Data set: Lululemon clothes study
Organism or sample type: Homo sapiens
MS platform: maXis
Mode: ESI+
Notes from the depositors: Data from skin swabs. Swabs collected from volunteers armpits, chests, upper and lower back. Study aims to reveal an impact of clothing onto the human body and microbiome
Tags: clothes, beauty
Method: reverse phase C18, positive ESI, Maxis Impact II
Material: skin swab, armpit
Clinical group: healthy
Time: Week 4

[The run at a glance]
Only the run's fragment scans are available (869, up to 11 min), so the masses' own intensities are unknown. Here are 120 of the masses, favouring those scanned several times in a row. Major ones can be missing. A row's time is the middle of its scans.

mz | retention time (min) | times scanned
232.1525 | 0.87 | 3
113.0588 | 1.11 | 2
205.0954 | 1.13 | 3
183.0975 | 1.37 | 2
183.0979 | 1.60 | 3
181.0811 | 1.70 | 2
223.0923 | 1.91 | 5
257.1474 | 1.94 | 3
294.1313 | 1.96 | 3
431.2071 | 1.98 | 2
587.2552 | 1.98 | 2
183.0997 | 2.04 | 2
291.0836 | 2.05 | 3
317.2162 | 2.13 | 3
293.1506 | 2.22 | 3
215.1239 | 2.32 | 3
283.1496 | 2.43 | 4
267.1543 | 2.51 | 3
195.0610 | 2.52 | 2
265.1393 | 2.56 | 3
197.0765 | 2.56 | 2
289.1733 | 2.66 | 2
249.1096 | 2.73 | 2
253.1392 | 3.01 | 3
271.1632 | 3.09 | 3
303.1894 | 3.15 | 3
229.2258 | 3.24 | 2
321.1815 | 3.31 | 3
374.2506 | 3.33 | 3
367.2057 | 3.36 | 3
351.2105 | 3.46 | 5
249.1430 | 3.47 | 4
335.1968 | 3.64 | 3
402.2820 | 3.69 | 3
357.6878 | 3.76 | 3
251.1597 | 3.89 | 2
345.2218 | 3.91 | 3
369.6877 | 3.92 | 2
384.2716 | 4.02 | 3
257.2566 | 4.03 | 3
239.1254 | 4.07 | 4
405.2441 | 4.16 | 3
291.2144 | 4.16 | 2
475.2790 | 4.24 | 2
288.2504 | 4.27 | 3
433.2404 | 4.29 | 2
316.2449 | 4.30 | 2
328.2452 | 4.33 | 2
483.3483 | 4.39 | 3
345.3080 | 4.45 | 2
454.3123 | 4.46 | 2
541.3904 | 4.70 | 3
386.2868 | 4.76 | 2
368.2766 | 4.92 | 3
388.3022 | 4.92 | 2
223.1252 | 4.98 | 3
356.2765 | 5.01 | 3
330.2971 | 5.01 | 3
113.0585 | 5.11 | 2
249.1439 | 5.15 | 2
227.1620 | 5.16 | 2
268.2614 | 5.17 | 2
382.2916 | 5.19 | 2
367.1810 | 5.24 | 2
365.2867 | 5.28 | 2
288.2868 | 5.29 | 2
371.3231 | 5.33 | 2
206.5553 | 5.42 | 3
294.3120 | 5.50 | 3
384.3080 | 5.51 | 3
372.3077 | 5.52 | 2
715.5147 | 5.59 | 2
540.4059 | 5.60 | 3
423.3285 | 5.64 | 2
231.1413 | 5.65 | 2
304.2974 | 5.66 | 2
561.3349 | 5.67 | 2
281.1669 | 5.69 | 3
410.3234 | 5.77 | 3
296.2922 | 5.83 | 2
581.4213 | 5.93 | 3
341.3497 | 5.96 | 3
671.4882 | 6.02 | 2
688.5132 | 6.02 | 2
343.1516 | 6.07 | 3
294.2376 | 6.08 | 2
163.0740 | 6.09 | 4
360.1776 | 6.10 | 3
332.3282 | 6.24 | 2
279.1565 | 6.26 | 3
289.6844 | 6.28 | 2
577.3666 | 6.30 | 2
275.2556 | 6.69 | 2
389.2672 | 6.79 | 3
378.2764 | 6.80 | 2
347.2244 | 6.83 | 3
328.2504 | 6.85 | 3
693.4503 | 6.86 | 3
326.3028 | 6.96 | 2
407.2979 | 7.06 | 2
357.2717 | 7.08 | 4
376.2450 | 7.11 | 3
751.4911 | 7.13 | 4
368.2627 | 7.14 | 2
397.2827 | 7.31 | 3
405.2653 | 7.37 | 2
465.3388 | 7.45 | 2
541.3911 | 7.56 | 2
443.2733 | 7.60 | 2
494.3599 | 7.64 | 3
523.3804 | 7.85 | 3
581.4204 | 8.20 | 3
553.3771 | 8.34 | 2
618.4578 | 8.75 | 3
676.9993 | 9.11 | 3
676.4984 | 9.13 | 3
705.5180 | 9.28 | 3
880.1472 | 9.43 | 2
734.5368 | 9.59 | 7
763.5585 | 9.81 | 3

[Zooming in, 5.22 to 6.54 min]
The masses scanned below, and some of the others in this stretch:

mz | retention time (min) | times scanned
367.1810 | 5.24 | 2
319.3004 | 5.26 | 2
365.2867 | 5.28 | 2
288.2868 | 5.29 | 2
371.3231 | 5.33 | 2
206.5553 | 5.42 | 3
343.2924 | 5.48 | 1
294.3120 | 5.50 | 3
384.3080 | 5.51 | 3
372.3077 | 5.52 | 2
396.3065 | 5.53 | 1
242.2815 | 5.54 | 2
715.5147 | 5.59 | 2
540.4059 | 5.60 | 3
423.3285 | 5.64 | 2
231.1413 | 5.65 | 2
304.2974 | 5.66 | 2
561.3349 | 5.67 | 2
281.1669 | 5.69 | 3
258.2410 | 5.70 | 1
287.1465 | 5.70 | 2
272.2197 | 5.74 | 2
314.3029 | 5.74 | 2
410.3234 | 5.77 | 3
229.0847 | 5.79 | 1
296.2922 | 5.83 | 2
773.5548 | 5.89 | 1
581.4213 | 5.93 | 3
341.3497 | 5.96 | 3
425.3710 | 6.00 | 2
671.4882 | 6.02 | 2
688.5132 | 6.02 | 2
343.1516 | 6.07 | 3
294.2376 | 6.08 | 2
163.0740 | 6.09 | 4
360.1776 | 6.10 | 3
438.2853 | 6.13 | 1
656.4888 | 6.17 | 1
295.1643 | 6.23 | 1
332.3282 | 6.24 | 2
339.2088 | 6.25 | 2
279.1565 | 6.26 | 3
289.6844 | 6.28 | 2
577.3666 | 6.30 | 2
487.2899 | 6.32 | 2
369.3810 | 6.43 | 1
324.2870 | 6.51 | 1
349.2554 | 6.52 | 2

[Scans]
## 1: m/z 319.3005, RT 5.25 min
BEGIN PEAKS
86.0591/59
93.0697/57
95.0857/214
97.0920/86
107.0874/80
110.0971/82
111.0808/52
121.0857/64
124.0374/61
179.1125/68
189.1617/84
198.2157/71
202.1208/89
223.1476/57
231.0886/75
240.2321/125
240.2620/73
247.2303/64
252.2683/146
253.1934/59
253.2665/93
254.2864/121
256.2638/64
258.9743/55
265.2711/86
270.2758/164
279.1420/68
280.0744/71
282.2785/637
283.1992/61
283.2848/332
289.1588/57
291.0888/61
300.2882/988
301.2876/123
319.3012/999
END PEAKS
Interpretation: Fragments with one fitting formula: 110.0971 C7H12N+, 107.0874 C8H11+, 86.0591 C4H8NO+. No confident formula. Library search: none.

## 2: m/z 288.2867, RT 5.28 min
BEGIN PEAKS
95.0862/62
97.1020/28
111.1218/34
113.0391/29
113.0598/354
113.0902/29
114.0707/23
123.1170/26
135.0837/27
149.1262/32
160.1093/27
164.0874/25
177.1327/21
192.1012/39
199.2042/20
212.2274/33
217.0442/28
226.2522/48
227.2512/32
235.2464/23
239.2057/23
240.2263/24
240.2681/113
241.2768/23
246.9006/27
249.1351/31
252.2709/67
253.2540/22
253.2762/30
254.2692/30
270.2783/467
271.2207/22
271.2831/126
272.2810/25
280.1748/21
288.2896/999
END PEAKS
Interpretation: Tentative composition C17H38NO2+. This scan alone may not settle the call.
Assigned peaks:
  288.2896 C17H38NO2+ (precursor)
  270.2783 C17H36NO+ loss of H2O
  253.2540 C17H33O+ loss of H2O + NH3
  252.2709 C17H34N+ loss of 2 H2O
  240.2681 C16H34N+ loss of CH4O2
  226.2522 C15H32N+ loss of C2H6O2
  199.2042 C13H27O+ loss of C4H11NO
  123.1170 C9H15+
  97.1020 C7H13+
  95.0862 C7H11+

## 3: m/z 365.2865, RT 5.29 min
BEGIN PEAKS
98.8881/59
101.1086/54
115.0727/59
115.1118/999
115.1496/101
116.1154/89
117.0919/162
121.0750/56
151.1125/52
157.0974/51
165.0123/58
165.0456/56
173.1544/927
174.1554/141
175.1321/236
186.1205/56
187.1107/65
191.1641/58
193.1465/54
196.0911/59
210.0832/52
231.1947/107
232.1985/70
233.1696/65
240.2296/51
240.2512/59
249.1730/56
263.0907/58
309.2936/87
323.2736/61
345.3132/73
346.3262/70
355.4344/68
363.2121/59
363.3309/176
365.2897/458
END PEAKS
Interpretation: Ion C19H41O6+, likely [M+H]+ of C19H40O6; structure open.
Assigned peaks:
  365.2897 C19H41O6+ (precursor)
  231.1947 C13H27O3+ loss of C6H14O3
  191.1641 C10H23O3+ loss of C9H18O3
  175.1321 C9H19O3+ loss of C10H22O3
  173.1544 C10H21O2+ loss of C9H20O4
  151.1125 C10H15O+
  117.0919 C6H13O2+
  115.1496 C8H19+
  115.1118 C7H15O+
Candidates for C19H40O6 [M+H]+, with the chance of each:
  CC(C)COC(C)COC(C)COC(C)COC(C)COC(C)CO: 0.21
  5,8,11,14-tetramethyl-4,7,10,13,16-pentaoxaicosan-2-ol, CCCCOCC(C)OCC(C)OCC(C)OCC(C)OCC(C)O: 0.19
  CCCCOC(C)COC(C)COC(C)COC(C)COC(C)CO: 0.18
  not listed: 0.42

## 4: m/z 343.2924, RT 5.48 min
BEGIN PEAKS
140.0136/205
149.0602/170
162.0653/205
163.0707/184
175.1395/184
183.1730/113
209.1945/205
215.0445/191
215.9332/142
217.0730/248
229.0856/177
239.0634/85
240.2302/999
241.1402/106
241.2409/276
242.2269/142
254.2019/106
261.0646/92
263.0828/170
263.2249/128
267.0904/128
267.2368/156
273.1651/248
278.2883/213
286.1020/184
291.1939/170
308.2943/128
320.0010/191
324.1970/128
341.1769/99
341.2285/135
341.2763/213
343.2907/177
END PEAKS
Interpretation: Tentative composition C19H39N2O3+. Some main peaks are unassigned, so the spectrum may be mixed.

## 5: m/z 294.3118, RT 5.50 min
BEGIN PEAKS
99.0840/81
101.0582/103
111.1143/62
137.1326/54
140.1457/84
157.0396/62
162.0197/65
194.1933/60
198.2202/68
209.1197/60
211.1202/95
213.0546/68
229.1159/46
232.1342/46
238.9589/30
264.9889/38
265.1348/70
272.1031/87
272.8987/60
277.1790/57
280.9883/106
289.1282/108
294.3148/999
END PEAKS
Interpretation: Tentative composition C20H40N+. This scan alone may not settle the call.

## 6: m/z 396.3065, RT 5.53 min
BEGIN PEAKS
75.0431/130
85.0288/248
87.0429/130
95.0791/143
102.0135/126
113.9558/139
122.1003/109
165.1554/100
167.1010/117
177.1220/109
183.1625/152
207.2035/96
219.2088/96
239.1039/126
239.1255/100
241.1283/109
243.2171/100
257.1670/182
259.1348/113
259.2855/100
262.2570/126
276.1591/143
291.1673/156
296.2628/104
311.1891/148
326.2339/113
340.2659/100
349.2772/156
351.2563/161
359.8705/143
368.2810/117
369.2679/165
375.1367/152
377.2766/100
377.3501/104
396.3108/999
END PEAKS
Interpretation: Tentative composition C23H42NO4+. This scan alone may not settle the call.

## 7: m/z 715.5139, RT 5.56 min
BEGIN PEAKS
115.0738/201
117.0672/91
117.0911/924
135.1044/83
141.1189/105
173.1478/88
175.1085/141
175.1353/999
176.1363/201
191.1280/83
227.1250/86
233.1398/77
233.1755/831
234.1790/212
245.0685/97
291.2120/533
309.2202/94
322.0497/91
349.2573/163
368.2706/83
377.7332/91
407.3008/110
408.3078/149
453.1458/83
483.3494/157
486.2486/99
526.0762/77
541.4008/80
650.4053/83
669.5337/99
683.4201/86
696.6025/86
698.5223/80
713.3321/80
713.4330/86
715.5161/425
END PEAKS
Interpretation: [M+H]+ of C36H74O13; best candidate, uncertain: PPG (12), CC(O)COC(C)COC(C)COC(C)COC(C)COC(C)COC(C)COC(C)COC(C)COC(C)COC(C)COC(C)CO. Class: Organooxygen compounds.
Assigned peaks:
  715.5161 C36H75O13+ (precursor)
  541.4008 C27H57O10+ loss of C9H18O3
  483.3494 C24H51O9+
  407.3008 C21H43O7+
  349.2573 C18H37O6+
  309.2202 C22H29O+
  291.2120 C22H27+
  245.0685 C10H13O7+
  233.1755 C12H25O4+
  233.1398 C11H21O5+
  191.1280 C9H19O4+
  117.0911 C6H13O2+
  115.0738 C6H11O2+
Candidates for C36H74O13 [M+H]+, with the chance of each:
  PPG (12), CC(O)COC(C)COC(C)COC(C)COC(C)COC(C)COC(C)COC(C)COC(C)COC(C)COC(C)COC(C)CO: 0.68
  not listed: 0.32

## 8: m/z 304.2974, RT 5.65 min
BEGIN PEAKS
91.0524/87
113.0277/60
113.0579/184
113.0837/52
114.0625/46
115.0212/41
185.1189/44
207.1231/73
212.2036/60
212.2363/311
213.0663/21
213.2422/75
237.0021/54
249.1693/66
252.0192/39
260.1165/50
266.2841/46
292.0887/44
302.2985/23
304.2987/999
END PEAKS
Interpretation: Tentative composition C21H38N+.

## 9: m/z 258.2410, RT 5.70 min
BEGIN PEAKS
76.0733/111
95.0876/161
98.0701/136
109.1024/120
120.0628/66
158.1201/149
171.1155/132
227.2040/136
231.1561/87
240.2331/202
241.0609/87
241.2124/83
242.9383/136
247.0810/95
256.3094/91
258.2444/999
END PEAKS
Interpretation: Ion C15H32NO2+, likely [M+H]+ of C15H31NO2; structure open.

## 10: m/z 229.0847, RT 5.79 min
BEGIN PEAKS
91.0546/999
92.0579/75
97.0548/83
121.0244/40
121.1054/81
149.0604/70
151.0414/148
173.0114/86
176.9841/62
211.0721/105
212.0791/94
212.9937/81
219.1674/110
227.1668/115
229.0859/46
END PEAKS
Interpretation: Ion C14H13O3+, likely [M+H]+ of C14H12O3; structure open. This scan alone may not settle the call.
Assigned peaks:
  229.0859 C14H13O3+ (precursor)
  149.0604 C9H9O2+ loss of C5H4O
  91.0546 C7H7+ loss of C7H6O3
Candidates for C14H12O3 [M+H]+, with the chance of each:
  4-(Benzyloxy)benzoic acid, O=C(O)c1ccc(OCc2ccccc2)cc1: 0.30
  3-phenylmethoxybenzoic acid, O=C(O)c1cccc(OCc2ccccc2)c1: 0.03
  not listed: 0.67

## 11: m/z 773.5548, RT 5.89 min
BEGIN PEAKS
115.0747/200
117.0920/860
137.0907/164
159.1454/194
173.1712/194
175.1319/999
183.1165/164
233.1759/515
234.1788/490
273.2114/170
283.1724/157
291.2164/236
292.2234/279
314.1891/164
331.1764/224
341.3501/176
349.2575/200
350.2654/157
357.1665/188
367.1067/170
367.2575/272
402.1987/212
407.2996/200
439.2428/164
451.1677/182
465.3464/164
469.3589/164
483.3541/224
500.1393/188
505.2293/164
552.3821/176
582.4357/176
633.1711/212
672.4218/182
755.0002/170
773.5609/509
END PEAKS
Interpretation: [M+H]+ of C39H80O14; best candidate, uncertain: CC(O)COC(C)COC(C)COC(C)COC(C)COC(C)COC(C)COC(C)COC(C)COC(C)COC(C)COC(C)COC(C)CO. This scan alone may not settle the call.
Assigned peaks:
  773.5609 C39H81O14+ (precursor)
  483.3541 C24H51O9+
  465.3464 C24H49O8+
  349.2575 C18H37O6+
  331.1764 C16H27O7+
  291.2164 C15H31O5+
  233.1759 C12H25O4+
  183.1165 C14H15+
  175.1319 C9H19O3+
  117.0920 C6H13O2+
  115.0747 C6H11O2+
Candidates for C39H80O14 [M+H]+, with the chance of each:
  CC(O)COC(C)COC(C)COC(C)COC(C)COC(C)COC(C)COC(C)COC(C)COC(C)COC(C)COC(C)COC(C)CO: 0.56
  not listed: 0.44

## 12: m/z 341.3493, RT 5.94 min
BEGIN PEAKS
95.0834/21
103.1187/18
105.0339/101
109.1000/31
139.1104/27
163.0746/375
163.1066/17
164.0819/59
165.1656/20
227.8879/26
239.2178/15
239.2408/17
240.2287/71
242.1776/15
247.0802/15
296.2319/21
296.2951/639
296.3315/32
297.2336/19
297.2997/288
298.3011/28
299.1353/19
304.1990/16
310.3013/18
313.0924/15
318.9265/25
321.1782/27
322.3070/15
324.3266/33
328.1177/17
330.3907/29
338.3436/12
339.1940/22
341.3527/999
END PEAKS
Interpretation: [M+H]+ of C21H44N2O; probably N-[3-(dimethylamino)propyl]hexadecanamide, CCCCCCCCCCCCCCCC(=O)NCCCN(C)C or a near isomer.
Assigned peaks:
  341.3527 C21H45N2O+ (precursor)
  324.3266 C21H42NO+ loss of NH3
  296.3315 C20H42N+ loss of CH3NO
  296.2951 C19H38NO+ loss of C2H7N
  139.1104 C9H15O+
  109.1000 C8H13+

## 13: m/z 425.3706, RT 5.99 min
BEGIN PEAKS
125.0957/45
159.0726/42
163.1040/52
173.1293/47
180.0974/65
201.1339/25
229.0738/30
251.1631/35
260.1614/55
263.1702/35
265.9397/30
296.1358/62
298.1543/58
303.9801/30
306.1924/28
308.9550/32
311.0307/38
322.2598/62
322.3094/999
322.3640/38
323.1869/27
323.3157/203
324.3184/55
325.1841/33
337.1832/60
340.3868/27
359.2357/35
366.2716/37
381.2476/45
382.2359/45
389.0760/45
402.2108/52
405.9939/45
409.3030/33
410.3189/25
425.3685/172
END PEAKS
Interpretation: Ion C25H49N2O3+, likely [M+H]+ of C25H48N2O3; structure open. This scan alone may not settle the call.
Assigned peaks:
  322.3094 C21H40NO+ loss of C4H9NO2
  173.1293 C8H17N2O2+
  125.0957 C8H13O+
Candidates, with the chance of each:
  CCCCCCCCC=CCCCCCCCC(=O)NCCC[N+](C)(C)CC(=O)[O-] as [M+H]+: 0.32
  CCCCCCCCC=CCCCCCCCC(=O)NCCC[N+](C)(C)CC(=O)O as [M]+: 0.11
  not listed: 0.57

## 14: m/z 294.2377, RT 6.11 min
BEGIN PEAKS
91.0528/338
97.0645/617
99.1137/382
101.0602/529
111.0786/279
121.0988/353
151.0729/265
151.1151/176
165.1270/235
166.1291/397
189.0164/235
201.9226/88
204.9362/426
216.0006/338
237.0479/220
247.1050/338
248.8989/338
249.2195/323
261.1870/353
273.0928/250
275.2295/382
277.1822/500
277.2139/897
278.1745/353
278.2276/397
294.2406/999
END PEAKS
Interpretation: Tentative composition C16H33NNaO2+. Another ion of the same compound would help confirm this.

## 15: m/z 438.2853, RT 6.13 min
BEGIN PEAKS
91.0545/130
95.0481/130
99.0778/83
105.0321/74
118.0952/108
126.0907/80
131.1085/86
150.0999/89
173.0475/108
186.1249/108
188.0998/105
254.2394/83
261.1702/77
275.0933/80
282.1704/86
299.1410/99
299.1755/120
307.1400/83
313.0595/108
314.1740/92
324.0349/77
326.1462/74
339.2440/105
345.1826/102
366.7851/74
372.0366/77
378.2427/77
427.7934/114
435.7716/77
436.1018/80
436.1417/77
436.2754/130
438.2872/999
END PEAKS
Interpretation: Tentative composition C24H40NO6+.

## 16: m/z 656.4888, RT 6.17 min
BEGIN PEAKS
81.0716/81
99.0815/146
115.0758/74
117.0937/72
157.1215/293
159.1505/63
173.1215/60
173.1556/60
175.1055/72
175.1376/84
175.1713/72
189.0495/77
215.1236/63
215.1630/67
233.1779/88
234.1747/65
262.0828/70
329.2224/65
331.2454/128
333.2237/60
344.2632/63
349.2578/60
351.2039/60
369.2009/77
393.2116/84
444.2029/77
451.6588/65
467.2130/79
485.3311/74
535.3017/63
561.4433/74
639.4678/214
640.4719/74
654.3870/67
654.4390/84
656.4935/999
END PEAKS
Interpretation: Mass differences fit NH3 to 639.4678. Fragments with one fitting formula: 173.1556 C10H21O2+, 81.0716 C6H9+. No confident formula. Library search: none.

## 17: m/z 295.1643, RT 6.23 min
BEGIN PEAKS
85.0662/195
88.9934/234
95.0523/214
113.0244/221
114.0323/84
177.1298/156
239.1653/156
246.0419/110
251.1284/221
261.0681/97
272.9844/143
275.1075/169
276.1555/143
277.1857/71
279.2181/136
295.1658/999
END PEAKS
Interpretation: Tentative composition C18H24NaO2+. Another ion of the same compound would help confirm this. Some main peaks are unassigned, so the spectrum may be mixed.

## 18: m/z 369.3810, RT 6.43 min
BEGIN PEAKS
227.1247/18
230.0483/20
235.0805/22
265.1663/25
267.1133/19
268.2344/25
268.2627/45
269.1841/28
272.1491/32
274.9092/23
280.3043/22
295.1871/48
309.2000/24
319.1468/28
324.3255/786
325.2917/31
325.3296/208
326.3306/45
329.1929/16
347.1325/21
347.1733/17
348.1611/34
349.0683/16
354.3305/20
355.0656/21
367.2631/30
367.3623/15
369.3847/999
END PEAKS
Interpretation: Ion C23H49N2O+, likely [M+H]+ of C23H48N2O; structure open. This scan alone may not settle the call.
Assigned peaks:
  369.3847 C23H49N2O+ (precursor)
  324.3255 C21H42NO+ loss of C2H7N
  268.2627 C17H34NO+ loss of C6H15N
Candidates for C23H48N2O [M+H]+, with the chance of each:
  Stearamidopropyl dimethylamine, CCCCCCCCCCCCCCCCCC(=O)NCCCN(C)C: 0.47
  N-[3-(dimethylamino)propyl]-16-methylheptadecanamide, CC(C)CCCCCCCCCCCCCCC(=O)NCCCN(C)C: 0.06
  not listed: 0.47

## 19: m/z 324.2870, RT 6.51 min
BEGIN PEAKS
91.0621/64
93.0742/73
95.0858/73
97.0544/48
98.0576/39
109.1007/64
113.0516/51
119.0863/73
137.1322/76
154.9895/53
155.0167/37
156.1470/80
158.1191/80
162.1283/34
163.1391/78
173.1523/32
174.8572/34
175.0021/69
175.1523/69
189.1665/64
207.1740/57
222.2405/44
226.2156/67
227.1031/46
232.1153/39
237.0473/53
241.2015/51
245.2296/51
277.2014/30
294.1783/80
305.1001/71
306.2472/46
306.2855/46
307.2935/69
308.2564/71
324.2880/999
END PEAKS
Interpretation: Tentative composition C20H38NO2+. This scan alone may not settle the call.

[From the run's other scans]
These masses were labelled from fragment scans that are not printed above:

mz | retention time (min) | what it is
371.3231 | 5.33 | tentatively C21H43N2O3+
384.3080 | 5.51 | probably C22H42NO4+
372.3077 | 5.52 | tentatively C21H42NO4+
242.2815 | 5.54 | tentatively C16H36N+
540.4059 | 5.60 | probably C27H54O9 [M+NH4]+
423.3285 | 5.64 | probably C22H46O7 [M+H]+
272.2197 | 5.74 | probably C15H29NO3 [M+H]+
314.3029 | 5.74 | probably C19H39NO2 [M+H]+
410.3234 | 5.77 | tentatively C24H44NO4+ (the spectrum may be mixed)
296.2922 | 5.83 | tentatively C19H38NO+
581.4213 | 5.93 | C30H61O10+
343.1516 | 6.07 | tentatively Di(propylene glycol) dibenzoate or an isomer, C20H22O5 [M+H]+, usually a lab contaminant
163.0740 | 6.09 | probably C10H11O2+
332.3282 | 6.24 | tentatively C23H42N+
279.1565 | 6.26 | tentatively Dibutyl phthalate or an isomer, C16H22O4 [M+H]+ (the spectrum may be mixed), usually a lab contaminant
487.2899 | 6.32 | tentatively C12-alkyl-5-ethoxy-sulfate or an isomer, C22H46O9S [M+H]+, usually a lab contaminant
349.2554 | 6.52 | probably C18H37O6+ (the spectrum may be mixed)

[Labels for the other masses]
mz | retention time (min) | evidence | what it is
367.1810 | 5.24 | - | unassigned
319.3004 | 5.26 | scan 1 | unassigned
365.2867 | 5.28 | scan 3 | probably C19H40O6 [M+H]+
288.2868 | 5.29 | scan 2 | tentatively C17H38NO2+
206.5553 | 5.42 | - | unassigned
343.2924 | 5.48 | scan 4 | tentatively C19H39N2O3+ (the spectrum may be mixed)
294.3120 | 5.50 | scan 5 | tentatively C20H40N+
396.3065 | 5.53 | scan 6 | tentatively C23H42NO4+
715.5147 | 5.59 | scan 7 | tentatively PPG (12), C36H74O13 [M+H]+, usually a lab contaminant
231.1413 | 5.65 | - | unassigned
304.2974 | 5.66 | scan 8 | tentatively C21H38N+
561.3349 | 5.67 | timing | probably [M+K]+ of the molecule that gives 540.4059 (C27H54O9)
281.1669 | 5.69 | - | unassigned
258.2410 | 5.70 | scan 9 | probably C15H31NO2 [M+H]+
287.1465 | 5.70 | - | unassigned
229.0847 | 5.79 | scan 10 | probably C14H12O3 [M+H]+
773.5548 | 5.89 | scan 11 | tentatively CC(O)COC(C)COC(C)COC(C)COC(C)COC(C)COC(C)COC(C)COC(C)COC(C)COC(C)COC(C)COC(C)CO, C39H80O14 [M+H]+, usually a lab contaminant
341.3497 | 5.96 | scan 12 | likely N-[3-(dimethylamino)propyl]hexadecanamide or an isomer, C21H44N2O [M+H]+, usually a lab contaminant
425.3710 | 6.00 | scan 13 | probably C25H48N2O3 [M+H]+
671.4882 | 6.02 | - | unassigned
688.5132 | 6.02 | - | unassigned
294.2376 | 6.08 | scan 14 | tentatively C16H33NNaO2+
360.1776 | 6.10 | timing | probably [M+NH4]+ of the molecule that gives 343.1516 (tentatively Di(propylene glycol) dibenzoate or an isomer), usually a lab contaminant
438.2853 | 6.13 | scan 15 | tentatively C24H40NO6+
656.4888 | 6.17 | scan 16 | unassigned
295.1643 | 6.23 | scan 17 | tentatively C18H24NaO2+ (the spectrum may be mixed)
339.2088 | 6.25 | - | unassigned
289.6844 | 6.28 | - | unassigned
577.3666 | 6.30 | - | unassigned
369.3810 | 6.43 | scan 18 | probably C23H48N2O [M+H]+
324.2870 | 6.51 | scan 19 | tentatively C20H38NO2+

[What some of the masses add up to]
- At 5.60 min, 2 masses probably come from one molecule, C27H54O9: 540.4059 [M+NH4]+ and 561.3349 [M+K]+.
- At 6.07 min, 2 masses probably come from one molecule, tentatively Di(propylene glycol) dibenzoate or an isomer (C20H22O5), usually a lab contaminant: 343.1516 [M+H]+ and 360.1776 [M+NH4]+.